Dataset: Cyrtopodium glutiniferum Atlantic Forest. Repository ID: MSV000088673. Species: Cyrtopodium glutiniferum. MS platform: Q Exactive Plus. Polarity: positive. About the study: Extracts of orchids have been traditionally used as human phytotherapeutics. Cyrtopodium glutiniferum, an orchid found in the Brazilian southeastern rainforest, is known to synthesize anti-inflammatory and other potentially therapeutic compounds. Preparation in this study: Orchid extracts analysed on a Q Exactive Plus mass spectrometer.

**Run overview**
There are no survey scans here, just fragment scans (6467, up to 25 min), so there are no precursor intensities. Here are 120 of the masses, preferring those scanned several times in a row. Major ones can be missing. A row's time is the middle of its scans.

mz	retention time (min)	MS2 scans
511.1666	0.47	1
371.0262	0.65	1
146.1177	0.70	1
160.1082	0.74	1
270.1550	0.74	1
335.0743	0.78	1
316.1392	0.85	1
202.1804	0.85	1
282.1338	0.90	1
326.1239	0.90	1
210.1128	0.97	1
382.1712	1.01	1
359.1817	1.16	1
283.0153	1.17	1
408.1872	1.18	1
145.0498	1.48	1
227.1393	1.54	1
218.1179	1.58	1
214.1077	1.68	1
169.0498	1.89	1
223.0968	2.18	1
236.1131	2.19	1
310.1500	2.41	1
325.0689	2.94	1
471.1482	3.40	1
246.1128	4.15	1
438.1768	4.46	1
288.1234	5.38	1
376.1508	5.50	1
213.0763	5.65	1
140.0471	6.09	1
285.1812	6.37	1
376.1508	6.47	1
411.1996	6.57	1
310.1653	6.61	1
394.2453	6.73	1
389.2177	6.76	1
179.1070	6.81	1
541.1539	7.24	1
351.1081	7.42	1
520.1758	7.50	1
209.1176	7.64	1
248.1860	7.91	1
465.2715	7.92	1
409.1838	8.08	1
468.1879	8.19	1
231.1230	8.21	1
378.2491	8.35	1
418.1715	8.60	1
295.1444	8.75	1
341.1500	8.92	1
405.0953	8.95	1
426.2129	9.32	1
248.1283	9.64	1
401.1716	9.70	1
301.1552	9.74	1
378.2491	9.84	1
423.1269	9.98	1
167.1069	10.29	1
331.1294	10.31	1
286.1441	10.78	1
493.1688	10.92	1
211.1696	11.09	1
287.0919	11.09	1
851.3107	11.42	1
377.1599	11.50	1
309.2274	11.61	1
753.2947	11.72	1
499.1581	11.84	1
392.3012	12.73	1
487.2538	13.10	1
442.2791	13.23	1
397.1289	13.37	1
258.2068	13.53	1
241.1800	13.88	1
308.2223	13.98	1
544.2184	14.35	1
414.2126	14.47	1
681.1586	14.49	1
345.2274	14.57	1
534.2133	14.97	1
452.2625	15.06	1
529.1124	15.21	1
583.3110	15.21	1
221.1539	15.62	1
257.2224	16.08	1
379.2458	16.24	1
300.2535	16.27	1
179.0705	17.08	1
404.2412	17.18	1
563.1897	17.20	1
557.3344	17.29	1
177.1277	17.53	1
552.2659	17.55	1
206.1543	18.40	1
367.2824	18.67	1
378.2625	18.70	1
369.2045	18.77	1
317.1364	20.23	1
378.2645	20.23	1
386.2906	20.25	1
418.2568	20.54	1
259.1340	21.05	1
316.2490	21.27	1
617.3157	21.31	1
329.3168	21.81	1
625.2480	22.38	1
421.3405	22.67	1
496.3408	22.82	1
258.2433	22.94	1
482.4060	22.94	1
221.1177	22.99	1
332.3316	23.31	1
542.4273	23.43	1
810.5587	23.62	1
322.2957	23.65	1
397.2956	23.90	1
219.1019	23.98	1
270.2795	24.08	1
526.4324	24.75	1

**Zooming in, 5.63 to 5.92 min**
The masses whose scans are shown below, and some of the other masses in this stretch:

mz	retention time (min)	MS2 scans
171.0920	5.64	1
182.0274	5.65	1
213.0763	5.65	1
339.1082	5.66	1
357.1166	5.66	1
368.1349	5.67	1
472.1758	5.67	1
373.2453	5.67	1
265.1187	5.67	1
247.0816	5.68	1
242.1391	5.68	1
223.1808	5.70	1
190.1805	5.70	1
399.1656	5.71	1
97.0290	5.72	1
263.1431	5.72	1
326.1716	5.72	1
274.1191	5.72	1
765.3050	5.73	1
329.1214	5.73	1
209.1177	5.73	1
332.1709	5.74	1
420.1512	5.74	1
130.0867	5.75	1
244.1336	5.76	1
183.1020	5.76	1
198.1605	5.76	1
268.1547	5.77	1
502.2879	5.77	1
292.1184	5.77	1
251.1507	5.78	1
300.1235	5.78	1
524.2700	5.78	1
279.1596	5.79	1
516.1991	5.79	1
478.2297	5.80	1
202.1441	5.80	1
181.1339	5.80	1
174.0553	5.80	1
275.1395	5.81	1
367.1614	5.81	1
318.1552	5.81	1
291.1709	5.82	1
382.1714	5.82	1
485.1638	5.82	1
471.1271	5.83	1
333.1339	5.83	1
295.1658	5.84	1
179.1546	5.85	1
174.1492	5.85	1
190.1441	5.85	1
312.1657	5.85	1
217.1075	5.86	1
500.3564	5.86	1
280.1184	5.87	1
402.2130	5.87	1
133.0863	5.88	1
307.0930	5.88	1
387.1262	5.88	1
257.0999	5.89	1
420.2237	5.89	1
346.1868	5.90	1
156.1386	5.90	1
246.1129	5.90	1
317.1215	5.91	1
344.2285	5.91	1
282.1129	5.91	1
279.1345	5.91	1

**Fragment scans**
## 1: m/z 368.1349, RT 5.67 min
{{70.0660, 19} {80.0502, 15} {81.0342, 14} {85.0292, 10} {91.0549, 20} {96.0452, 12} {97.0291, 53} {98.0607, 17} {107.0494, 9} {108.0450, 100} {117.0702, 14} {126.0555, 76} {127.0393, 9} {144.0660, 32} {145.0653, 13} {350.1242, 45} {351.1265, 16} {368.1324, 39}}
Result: Ion formula C17H22NO8+; adduct and structure open.
Peak assignments:
70.0660 C4H8N+
80.0502 C5H6N+
81.0342 C5H5O+
85.0292 C4H5O2+
91.0549 C7H7+
96.0452 C5H6NO+
97.0291 C5H5O2+
98.0607 C5H8NO+
107.0494 C7H7O+
108.0450 C6H6NO+
117.0702 C9H9+
126.0555 C6H8NO2+
127.0393 C6H7O3+
144.0660 C6H10NO3+
145.0653 C10H9O+
350.1242 C17H20NO7+ (H2O lost)
368.1324 C17H22NO8+ precursor

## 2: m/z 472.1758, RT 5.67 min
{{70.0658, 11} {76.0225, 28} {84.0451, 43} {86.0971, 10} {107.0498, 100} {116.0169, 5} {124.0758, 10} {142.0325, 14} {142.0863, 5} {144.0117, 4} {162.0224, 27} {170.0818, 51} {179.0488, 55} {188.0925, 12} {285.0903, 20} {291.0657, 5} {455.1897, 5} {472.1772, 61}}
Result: C20H30N3O8S+; most likely C20H29N3O8S as [M+H]+. No structure assigned. Likely class: Carboxylic acids and derivatives.
Peak assignments:
70.0658 C4H8N+
76.0225 C2H6NS+
84.0451 C4H6NO+
86.0971 C5H12N+
107.0498 C7H7O+
116.0169 C4H6NOS+
124.0758 C7H10NO+
142.0325 C6H8NOS+
142.0863 C7H12NO2+
144.0117 C5H6NO2S+
162.0224 C5H8NO3S+
170.0818 C8H12NO3+
179.0488 C5H11N2O3S+
188.0925 C8H14NO4+
472.1772 C20H30N3O8S+ precursor

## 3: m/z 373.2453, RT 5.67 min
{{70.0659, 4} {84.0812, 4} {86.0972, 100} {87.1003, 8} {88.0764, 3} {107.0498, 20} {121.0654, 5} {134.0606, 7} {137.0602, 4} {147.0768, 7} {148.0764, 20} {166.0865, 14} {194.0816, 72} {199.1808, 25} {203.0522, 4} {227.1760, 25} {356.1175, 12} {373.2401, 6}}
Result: C17H33N4O5+; most likely C17H32N4O5 as [M+H]+. No structure assigned. This scan alone may not settle the call.
Peak assignments:
70.0659 C4H8N+
86.0972 C5H12N+
107.0498 C7H7O+
121.0654 C8H9O+
134.0606 C8H8NO+
137.0602 C8H9O2+
147.0768 C5H11N2O3+
148.0764 C9H10NO+
166.0865 C9H12NO2+
194.0816 C10H12NO3+
199.1808 C11H23N2O+
227.1760 C12H23N2O2+

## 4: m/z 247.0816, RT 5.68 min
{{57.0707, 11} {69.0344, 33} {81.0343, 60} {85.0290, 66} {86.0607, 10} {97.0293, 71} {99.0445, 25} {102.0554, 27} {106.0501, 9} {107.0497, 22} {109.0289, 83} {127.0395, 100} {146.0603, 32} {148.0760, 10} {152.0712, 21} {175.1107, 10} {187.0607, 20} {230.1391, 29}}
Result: Ion formula C10H15O7+; adduct and structure open.
Peak assignments:
57.0707 C4H9+
69.0344 C4H5O+
81.0343 C5H5O+
85.0290 C4H5O2+
97.0293 C5H5O2+
99.0445 C5H7O2+
107.0497 C7H7O+
109.0289 C6H5O2+
127.0395 C6H7O3+
187.0607 C8H11O5+ (C2H4O2 lost)

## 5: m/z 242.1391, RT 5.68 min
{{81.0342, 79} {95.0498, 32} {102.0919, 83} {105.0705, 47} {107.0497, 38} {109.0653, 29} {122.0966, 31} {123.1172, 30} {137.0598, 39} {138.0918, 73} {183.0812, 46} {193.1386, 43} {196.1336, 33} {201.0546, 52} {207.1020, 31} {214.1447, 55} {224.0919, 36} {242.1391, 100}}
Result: Ion formula C12H20NO4+; adduct and structure open.
Peak assignments:
81.0342 C5H5O+
95.0498 C6H7O+
105.0705 C8H9+
107.0497 C7H7O+
109.0653 C7H9O+
123.1172 C9H15+
137.0598 C8H9O2+
196.1336 C11H18NO2+ (CH2O2 lost)
207.1020 C12H15O3+ (H2O + NH3 lost)
214.1447 C11H20NO3+ (CO lost)
242.1391 C12H20NO4+ precursor

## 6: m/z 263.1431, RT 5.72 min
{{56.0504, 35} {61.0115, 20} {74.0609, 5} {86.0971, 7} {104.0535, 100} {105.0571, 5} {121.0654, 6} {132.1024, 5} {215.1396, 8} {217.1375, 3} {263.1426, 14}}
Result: C11H23N2O3S+; most likely C11H22N2O3S as [M+H]+. No structure assigned. Likely class: Carboxylic acids and derivatives.
Peak assignments:
56.0504 C3H6N+
61.0115 C2H5S+
74.0609 C3H8NO+
86.0971 C5H12N+
104.0535 C4H10NS+
121.0654 C8H9O+
132.1024 C6H14NO2+
215.1396 C10H19N2O3+ (CH4S lost)
263.1426 C11H23N2O3S+ precursor

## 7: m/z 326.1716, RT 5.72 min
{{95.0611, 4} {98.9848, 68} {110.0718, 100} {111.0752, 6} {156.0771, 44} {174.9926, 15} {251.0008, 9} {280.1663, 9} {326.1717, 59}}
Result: C15H24N3O5+; most likely C15H23N3O5 as [M+H]+. No structure assigned.
Peak assignments:
95.0611 C5H7N2+
110.0718 C5H8N3+
156.0771 C6H10N3O2+
280.1663 C14H22N3O3+ (CH2O2 lost)
326.1717 C15H24N3O5+ precursor
Chance of each structure for C15H23N3O5 [M+H]+:
O=C(O)CCCCCCCC(=O)NC(Cc1cnc[nH]1)C(=O)O (in silico) (0.13)
something else (0.87)

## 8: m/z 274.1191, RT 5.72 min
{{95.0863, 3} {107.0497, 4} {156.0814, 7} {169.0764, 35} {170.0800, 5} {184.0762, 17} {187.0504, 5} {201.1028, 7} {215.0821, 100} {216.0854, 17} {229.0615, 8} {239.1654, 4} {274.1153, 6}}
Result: C14H16N3O3+; most likely C14H15N3O3 as [M+H]+. No structure assigned.
Peak assignments:
156.0814 C11H10N+
169.0764 C11H9N2+
184.0762 C12H10NO+ (C2H6N2O2 lost)
187.0504 C10H7N2O2+ (C4H9NO lost)
201.1028 C12H13N2O+ (C2H3NO2 lost)
215.0821 C12H11N2O2+ (C2H5NO lost)
229.0615 C12H9N2O3+ (C2H7N lost)
Chance of each structure for C14H15N3O3 [M+H]+:
NC(=O)CC1NC(C(=O)O)Cc2c1[nH]c1ccccc21 (in silico) (0.20)
something else (0.80)

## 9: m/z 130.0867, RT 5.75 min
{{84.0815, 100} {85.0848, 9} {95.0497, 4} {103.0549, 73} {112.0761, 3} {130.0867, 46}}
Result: C6H12NO2+; most likely C6H11NO2 as [M+H]+. No structure assigned.
Peak assignments:
84.0815 C5H10N+ (CH2O2 lost)
130.0867 C6H12NO2+ precursor

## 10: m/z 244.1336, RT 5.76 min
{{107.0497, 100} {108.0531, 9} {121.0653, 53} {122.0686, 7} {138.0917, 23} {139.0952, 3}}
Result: C15H18NO2+; most likely C15H17NO2 as [M+H]+. No structure assigned.
Peak assignments:
107.0497 C7H7O+
121.0653 C8H9O+
138.0917 C8H12NO+
Chance of each structure for C15H17NO2 [M+H]+:
4-[2-[(4-hydroxyphenyl)methylamino]ethyl]phenol, Oc1ccc(CCNCc2ccc(O)cc2)cc1 (0.22)
something else (0.78)

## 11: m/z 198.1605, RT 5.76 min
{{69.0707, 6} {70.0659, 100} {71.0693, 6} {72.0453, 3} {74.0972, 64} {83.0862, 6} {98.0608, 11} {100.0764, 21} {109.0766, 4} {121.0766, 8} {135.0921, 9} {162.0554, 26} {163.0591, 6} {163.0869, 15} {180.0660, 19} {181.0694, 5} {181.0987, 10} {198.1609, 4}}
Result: Ion formula C10H20N3O+; adduct and structure open. Another ion of the same compound would help confirm this.
Peak assignments:
69.0707 C5H9+
70.0659 C4H8N+
74.0972 C4H12N+
83.0862 C6H11+
98.0608 C5H8NO+
100.0764 C5H10NO+ (C5H10N2 lost)
121.0766 C7H9N2+
135.0921 C8H11N2+
198.1609 C10H20N3O+ precursor

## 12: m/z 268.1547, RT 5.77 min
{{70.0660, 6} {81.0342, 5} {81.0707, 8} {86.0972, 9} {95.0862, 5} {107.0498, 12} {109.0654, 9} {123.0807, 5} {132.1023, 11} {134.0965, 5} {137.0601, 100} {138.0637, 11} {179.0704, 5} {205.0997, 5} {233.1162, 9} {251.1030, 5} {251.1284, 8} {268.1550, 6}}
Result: Ion formula C14H22NO4+; adduct and structure open.
Peak assignments:
70.0660 C4H8N+
81.0342 C5H5O+
81.0707 C6H9+
86.0972 C5H12N+
95.0862 C7H11+
107.0498 C7H7O+
109.0654 C7H9O+
123.0807 C8H11O+
132.1023 C6H14NO2+
134.0965 C9H12N+
137.0601 C8H9O2+
179.0704 C10H11O3+ (C4H11NO lost)
251.1284 C14H19O4+ (NH3 lost)
268.1550 C14H22NO4+ precursor

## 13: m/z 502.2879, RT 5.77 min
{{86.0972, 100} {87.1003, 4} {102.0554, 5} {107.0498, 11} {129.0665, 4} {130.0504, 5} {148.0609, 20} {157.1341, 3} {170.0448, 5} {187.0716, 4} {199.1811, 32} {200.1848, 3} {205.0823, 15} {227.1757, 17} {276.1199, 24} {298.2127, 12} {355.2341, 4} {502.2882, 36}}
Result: C22H40N5O8+; most likely C22H39N5O8 as [M+H]+. No structure assigned. Likely class: Polypeptides.
Peak assignments:
86.0972 C5H12N+
102.0554 C4H8NO2+
107.0498 C7H7O+
129.0665 C5H9N2O2+
130.0504 C5H8NO3+
148.0609 C5H10NO4+
170.0448 C7H8NO4+
187.0716 C7H11N2O4+
199.1811 C11H23N2O+
205.0823 C7H13N2O5+
227.1757 C12H23N2O2+
276.1199 C10H18N3O6+
355.2341 C16H35O8+
502.2882 C22H40N5O8+ precursor

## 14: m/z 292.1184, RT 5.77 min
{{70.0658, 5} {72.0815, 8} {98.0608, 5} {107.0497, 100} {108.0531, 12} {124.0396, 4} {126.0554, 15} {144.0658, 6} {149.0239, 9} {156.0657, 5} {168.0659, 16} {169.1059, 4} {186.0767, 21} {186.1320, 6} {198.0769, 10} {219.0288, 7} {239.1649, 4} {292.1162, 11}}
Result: C15H18NO5+; most likely C15H17NO5 as [M+H]+. No structure assigned.
Peak assignments:
70.0658 C4H8N+
72.0815 C4H10N+
98.0608 C5H8NO+
107.0497 C7H7O+
126.0554 C6H8NO2+
144.0658 C6H10NO3+
149.0239 C8H5O3+
156.0657 C7H10NO3+
168.0659 C8H10NO3+
186.0767 C8H12NO4+
198.0769 C9H12NO4+ (C6H6O lost)
292.1162 C15H18NO5+ precursor

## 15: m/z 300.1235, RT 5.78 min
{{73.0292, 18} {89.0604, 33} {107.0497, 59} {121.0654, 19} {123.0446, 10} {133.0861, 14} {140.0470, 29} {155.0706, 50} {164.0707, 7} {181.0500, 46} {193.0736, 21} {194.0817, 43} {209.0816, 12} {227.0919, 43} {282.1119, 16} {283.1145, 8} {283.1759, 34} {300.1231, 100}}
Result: Ion formula C17H18NO4+; adduct and structure open.
Peak assignments:
73.0292 C3H5O2+
107.0497 C7H7O+
121.0654 C8H9O+
123.0446 C7H7O2+
140.0470 C7H8O3+•
155.0706 C8H11O3+
164.0707 C9H10NO2+
181.0500 C9H9O4+
193.0736 C10H11NO3+•
194.0817 C10H12NO3+
209.0816 C11H13O4+ (C6H5N lost)
300.1231 C17H18NO4+ precursor

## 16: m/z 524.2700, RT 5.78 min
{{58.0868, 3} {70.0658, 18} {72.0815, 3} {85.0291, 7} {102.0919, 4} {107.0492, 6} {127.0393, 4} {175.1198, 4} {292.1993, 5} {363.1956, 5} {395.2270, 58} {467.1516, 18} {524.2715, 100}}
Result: Comes out with scan 13, and the two masses fit one molecule, C22H39N5O8, as [M+H]+ there and [M+Na]+ here. So this ion is probably C22H39N5NaO8+.

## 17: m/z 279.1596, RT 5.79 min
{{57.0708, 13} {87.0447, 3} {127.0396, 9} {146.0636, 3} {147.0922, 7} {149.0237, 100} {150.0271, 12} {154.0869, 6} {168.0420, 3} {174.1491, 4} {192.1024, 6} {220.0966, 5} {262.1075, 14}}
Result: C16H23O4+; most likely C16H22O4 as [M+H]+. No structure assigned. Likely class: Benzene and substituted derivatives.
Peak assignments:
57.0708 C4H9+
127.0396 C6H7O3+
149.0237 C8H5O3+

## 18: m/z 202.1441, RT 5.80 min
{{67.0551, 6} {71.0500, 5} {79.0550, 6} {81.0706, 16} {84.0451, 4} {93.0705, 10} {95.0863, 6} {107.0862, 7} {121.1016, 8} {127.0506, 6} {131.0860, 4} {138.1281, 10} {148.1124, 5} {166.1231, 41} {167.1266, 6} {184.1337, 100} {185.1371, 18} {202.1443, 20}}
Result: C10H20NO3+; most likely C10H19NO3 as [M+H]+. No structure assigned.
Peak assignments:
67.0551 C5H7+
71.0500 C4H7O+
79.0550 C6H7+
81.0706 C6H9+
93.0705 C7H9+
95.0863 C7H11+
107.0862 C8H11+
121.1016 C9H13+
131.0860 C10H11+
138.1281 C9H16N+ (CH2O2 + H2O lost)
148.1124 C10H14N+ (3 H2O lost)
166.1231 C10H16NO+ (2 H2O lost)
184.1337 C10H18NO2+ (H2O lost)
202.1443 C10H20NO3+ precursor
Chance of each structure for C10H19NO3 [M+H]+:
10-amino-9-oxodecanoic acid, NCC(=O)CCCCCCCC(=O)O (0.10)
something else (0.90)

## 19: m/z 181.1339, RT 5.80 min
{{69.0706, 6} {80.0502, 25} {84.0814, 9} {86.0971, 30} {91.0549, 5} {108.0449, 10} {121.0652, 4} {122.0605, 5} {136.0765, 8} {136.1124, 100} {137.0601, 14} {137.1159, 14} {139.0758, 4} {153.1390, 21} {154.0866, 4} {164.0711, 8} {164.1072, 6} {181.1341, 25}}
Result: Ion formula C10H17N2O+; adduct and structure open.
Peak assignments:
69.0706 C5H9+
80.0502 C5H6N+
84.0814 C5H10N+ (C5H7NO lost)
86.0971 C5H12N+ (C5H5NO lost)
91.0549 C7H7+ (C3H10N2O lost)
108.0449 C6H6NO+ (C4H11N lost)
121.0652 C8H9O+ (C2H8N2 lost)
122.0605 C7H8NO+ (C3H9N lost)
136.0765 C8H10NO+ (C2H7N lost)
136.1124 C9H14N+ (CH3NO lost)
153.1390 C9H17N2+ (CO lost)
164.1072 C10H14NO+ (NH3 lost)
181.1341 C10H17N2O+ precursor

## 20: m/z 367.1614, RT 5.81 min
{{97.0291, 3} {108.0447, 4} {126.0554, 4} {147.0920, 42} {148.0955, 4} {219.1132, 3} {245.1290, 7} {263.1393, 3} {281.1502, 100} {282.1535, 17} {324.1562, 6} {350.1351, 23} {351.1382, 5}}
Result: C16H23N4O6+; most likely C16H22N4O6 as [M+H]+. No structure assigned. Likely class: Benzimidazoles.
Peak assignments:
126.0554 C6H8NO2+
147.0920 C9H11N2+
245.1290 C14H17N2O2+
281.1502 C14H21N2O4+ (C2H2N2O2 lost)
324.1562 C15H22N3O5+ (HNCO lost)

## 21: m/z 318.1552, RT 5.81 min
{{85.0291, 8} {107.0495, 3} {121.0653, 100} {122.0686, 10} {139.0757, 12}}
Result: C14H24NO7+; most likely C14H20O7 as [M+NH4]+. No structure assigned. Likely class: Organooxygen compounds.
Peak assignments:
85.0291 C4H5O2+
121.0653 C8H9O+
139.0757 C8H11O2+

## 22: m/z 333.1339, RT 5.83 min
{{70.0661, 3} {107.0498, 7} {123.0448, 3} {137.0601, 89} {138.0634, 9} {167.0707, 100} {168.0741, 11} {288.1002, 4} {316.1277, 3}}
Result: Level 3: related to the [M+H]+ ion of Epiafzelechin Trimethyl Ether, COc1ccc(C2Oc3cc(OC)cc(OC)c3CC2O)cc1, with +O (+15.9949 Da). 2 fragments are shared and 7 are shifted. That gives C18H20O6 ([M+H]+). The link is tentative.
Peak assignments:
107.0498 C7H7O+
123.0448 C7H7O2+
137.0601 C8H9O2+
167.0707 C9H11O3+

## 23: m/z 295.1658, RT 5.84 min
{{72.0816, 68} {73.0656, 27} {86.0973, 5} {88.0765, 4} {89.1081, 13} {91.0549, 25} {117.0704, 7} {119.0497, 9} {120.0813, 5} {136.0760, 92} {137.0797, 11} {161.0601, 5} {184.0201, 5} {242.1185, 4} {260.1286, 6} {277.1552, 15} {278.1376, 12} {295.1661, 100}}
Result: C15H23N2O4+; most likely C15H22N2O4 as [M+H]+. No structure assigned.
Peak assignments:
72.0816 C4H10N+
73.0656 C4H9O+
86.0973 C5H12N+
88.0765 C4H10NO+
89.1081 C4H13N2+
91.0549 C7H7+
117.0704 C9H9+
119.0497 C8H7O+
120.0813 C8H10N+
136.0760 C8H10NO+
161.0601 C10H9O2+
242.1185 C15H16NO2+ (2 H2O + NH3 lost)
260.1286 C15H18NO3+ (H2O + NH3 lost)
277.1552 C15H21N2O3+ (H2O lost)
295.1661 C15H23N2O4+ precursor

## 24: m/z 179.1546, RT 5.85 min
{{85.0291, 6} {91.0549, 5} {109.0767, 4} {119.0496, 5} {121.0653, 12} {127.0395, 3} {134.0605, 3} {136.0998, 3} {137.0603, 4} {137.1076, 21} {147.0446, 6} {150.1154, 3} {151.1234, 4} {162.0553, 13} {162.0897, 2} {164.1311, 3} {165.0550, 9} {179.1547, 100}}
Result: Precursor loses C2H4 to 151.1234, C3H6 to 137.1076. Small ions: 151.1234 C9H15N2+, 137.1076 C8H13N2+, 109.0767 C6H9N2+, 91.0549 C7H7+.

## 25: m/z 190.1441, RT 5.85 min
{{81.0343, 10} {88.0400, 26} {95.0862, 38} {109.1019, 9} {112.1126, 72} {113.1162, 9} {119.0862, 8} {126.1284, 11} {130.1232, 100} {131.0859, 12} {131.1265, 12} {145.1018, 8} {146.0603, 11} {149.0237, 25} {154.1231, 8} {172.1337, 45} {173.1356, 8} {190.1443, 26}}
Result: C9H20NO3+; most likely C9H19NO3 as [M+H]+. No structure assigned. Likely class: Carboxylic acids and derivatives.
Peak assignments:
81.0343 C5H5O+
88.0400 C3H6NO2+
95.0862 C7H11+
109.1019 C8H13+
112.1126 C7H14N+ (C2H6O3 lost)
119.0862 C9H11+
126.1284 C8H16N+ (CH2O2 + H2O lost)
130.1232 C7H16NO+ (C2H4O2 lost)
154.1231 C9H16NO+ (2 H2O lost)
172.1337 C9H18NO2+ (H2O lost)
190.1443 C9H20NO3+ precursor
Chance of each structure for C9H19NO3 [M+H]+:
CCCCCC(O)C(N)CC(=O)O (in silico) (0.13)
something else (0.87)

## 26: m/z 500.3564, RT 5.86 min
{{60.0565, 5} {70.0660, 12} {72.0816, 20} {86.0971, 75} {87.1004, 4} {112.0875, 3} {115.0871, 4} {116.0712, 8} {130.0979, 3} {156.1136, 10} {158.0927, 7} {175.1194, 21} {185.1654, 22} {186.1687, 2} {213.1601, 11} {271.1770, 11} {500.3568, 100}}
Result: Ion formula C23H46N7O5+; adduct and structure open.
Peak assignments:
70.0660 C4H8N+
72.0816 C4H10N+
86.0971 C5H12N+
115.0871 C5H11N2O+
116.0712 C5H10NO2+
156.1136 C7H14N3O+
158.0927 C6H12N3O2+
175.1194 C6H15N4O2+
185.1654 C10H21N2O+
213.1601 C11H21N2O2+
271.1770 C12H23N4O3+
500.3568 C23H46N7O5+ precursor

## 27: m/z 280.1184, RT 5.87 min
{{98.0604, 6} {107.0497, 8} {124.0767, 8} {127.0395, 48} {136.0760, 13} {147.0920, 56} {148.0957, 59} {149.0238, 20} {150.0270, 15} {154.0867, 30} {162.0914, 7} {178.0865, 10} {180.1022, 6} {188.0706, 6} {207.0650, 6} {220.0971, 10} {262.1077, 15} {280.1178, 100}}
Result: C14H18NO5+; most likely C14H17NO5 as [M+H]+. No structure assigned.
Peak assignments:
98.0604 C5H8NO+
107.0497 C7H7O+
124.0767 C7H10NO+
127.0395 C6H7O3+
136.0760 C8H10NO+
149.0238 C8H5O3+
154.0867 C8H12NO2+
162.0914 C10H12NO+
178.0865 C10H12NO2+
180.1022 C10H14NO2+
188.0706 C11H10NO2+ (C3H8O3 lost)
220.0971 C12H14NO3+ (C2H4O2 lost)
262.1077 C14H16NO4+ (H2O lost)
280.1178 C14H18NO5+ precursor

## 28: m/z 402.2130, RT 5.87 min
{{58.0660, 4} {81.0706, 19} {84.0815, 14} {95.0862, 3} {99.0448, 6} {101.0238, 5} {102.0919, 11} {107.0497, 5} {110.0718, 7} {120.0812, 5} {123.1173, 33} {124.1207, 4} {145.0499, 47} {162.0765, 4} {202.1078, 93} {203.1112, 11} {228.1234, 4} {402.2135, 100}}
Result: C19H32NO8+; most likely C19H31NO8 as [M+H]+. No structure assigned. Likely class: Carboxylic acids and derivatives.
Peak assignments:
58.0660 C3H8N+
81.0706 C6H9+
84.0815 C5H10N+
99.0448 C5H7O2+
101.0238 C4H5O3+
102.0919 C5H12NO+
107.0497 C7H7O+
120.0812 C8H10N+
123.1173 C9H15+
145.0499 C6H9O4+
162.0765 C6H12NO4+
202.1078 C9H16NO4+
228.1234 C11H18NO4+
402.2135 C19H32NO8+ precursor
Chance of each structure for C19H31NO8 [M+H]+:
CC1(C)CC(OC(=O)CCC(=O)O)CC(C)(C)N1CCOC(=O)CCC(=O)O (in silico) (0.22)
something else (0.78)

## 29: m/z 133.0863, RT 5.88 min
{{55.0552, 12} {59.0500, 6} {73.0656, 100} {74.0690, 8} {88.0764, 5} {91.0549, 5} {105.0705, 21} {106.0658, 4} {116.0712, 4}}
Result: C6H13O3+; most likely C6H12O3 as [M+H]+. No structure assigned.
Peak assignments:
55.0552 C4H7+ (C2H6O3 lost)
59.0500 C3H7O+ (C3H6O2 lost)
73.0656 C4H9O+ (C2H4O2 lost)

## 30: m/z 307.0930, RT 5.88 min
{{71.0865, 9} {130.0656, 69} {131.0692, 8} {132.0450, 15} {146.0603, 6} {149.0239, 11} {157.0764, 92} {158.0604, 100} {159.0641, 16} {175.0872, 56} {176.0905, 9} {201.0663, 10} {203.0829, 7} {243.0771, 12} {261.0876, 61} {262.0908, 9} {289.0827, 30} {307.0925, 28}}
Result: C14H15N2O6+; most likely C14H14N2O6 as [M+H]+. No structure assigned.
Peak assignments:
130.0656 C9H8N+
132.0450 C8H6NO+
146.0603 C9H8NO+
149.0239 C8H5O3+
157.0764 C10H9N2+
158.0604 C10H8NO+
175.0872 C10H11N2O+
201.0663 C11H9N2O2+
203.0829 C11H11N2O2+
243.0771 C13H11N2O3+ (CH2O2 + H2O lost)
261.0876 C13H13N2O4+ (CH2O2 lost)
289.0827 C14H13N2O5+ (H2O lost)
307.0925 C14H15N2O6+ precursor

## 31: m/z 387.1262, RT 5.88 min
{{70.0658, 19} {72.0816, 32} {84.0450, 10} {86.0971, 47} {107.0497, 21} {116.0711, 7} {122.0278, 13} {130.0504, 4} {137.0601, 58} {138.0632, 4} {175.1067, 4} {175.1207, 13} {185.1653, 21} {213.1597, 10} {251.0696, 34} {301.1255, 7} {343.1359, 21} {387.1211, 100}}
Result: Precursor loses C3H2O3 to 301.1255. Small ions: 130.0504 C5H8NO3+, 116.0711 C5H10NO2+, 107.0497 C7H7O+, 86.0971 C5H12N+, 84.0450 C4H6NO+, 72.0816 C4H10N+, 70.0658 C4H8N+.

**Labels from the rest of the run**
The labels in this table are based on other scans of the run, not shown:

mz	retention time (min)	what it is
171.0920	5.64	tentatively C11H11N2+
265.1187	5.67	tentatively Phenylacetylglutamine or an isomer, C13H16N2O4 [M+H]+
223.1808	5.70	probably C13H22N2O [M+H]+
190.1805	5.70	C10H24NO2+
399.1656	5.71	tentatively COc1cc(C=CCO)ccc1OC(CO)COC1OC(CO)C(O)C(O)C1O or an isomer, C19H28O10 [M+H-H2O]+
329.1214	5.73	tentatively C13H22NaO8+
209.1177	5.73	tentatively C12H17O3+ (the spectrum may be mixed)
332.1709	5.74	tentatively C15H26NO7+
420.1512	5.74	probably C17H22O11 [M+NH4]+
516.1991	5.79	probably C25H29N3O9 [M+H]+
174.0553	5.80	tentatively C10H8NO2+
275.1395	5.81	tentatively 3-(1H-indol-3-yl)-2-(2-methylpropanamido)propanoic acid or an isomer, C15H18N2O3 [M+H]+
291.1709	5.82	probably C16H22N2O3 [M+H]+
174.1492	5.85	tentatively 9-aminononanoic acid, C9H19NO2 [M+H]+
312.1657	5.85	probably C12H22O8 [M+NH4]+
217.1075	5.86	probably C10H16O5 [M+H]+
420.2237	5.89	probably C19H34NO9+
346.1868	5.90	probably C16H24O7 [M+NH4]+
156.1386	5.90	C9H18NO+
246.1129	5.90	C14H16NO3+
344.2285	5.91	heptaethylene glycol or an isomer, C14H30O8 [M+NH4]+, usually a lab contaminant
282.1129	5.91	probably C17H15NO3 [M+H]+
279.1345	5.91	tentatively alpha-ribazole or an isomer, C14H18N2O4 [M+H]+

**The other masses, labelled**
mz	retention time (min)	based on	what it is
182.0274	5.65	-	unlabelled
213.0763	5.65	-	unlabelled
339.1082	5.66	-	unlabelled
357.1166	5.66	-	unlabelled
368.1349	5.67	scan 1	C17H22NO8+
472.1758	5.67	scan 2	probably C20H29N3O8S [M+H]+
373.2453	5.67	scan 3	probably C17H32N4O5 [M+H]+
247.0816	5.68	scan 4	C10H15O7+
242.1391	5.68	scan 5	C12H20NO4+
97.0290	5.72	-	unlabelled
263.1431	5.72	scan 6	probably C11H22N2O3S [M+H]+
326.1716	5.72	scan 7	probably C15H23N3O5 [M+H]+
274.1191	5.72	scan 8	probably C14H15N3O3 [M+H]+
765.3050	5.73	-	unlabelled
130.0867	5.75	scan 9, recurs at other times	probably C6H11NO2 [M+H]+ (perhaps background, or a peak's tail)
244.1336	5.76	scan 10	probably C15H17NO2 [M+H]+
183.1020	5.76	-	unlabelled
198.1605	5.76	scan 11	probably C10H20N3O+
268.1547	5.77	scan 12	C14H22NO4+
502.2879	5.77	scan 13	probably C22H39N5O8 [M+H]+
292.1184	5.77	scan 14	probably C15H17NO5 [M+H]+
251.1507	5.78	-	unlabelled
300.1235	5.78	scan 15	C17H18NO4+
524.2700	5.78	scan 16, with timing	probably [M+Na]+ of the molecule that gives 502.2879 (C22H39N5O8)
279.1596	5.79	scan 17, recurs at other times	probably C16H22O4 [M+H]+ (perhaps background, or a peak's tail)
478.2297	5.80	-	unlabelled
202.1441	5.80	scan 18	probably C10H19NO3 [M+H]+
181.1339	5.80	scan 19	C10H17N2O+
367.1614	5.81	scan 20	probably C16H22N4O6 [M+H]+
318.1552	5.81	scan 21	probably C14H20O7 [M+NH4]+
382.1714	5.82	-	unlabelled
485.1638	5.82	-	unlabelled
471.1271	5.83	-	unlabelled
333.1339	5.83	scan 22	probably C18H20O6 [M+H]+
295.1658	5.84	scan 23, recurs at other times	probably C15H22N2O4 [M+H]+ (perhaps background, or a peak's tail)
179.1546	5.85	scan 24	unlabelled
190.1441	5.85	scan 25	probably C9H19NO3 [M+H]+
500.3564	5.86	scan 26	C23H46N7O5+
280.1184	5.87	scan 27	probably C14H17NO5 [M+H]+
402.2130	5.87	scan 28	probably C19H31NO8 [M+H]+
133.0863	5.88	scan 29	probably C6H12O3 [M+H]+
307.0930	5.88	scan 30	probably C14H14N2O6 [M+H]+
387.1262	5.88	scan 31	unlabelled
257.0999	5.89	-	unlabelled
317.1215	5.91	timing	probably [M+Na]+ of the molecule that gives 312.1657 (C12H22O8)

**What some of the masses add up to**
- At 5.77 min, 2 masses probably come from one molecule, C22H39N5O8: 502.2879 [M+H]+ and 524.2700 [M+Na]+.
- At 5.85 min, 2 masses probably come from one molecule, C12H22O8: 312.1657 [M+NH4]+ and 317.1215 [M+Na]+.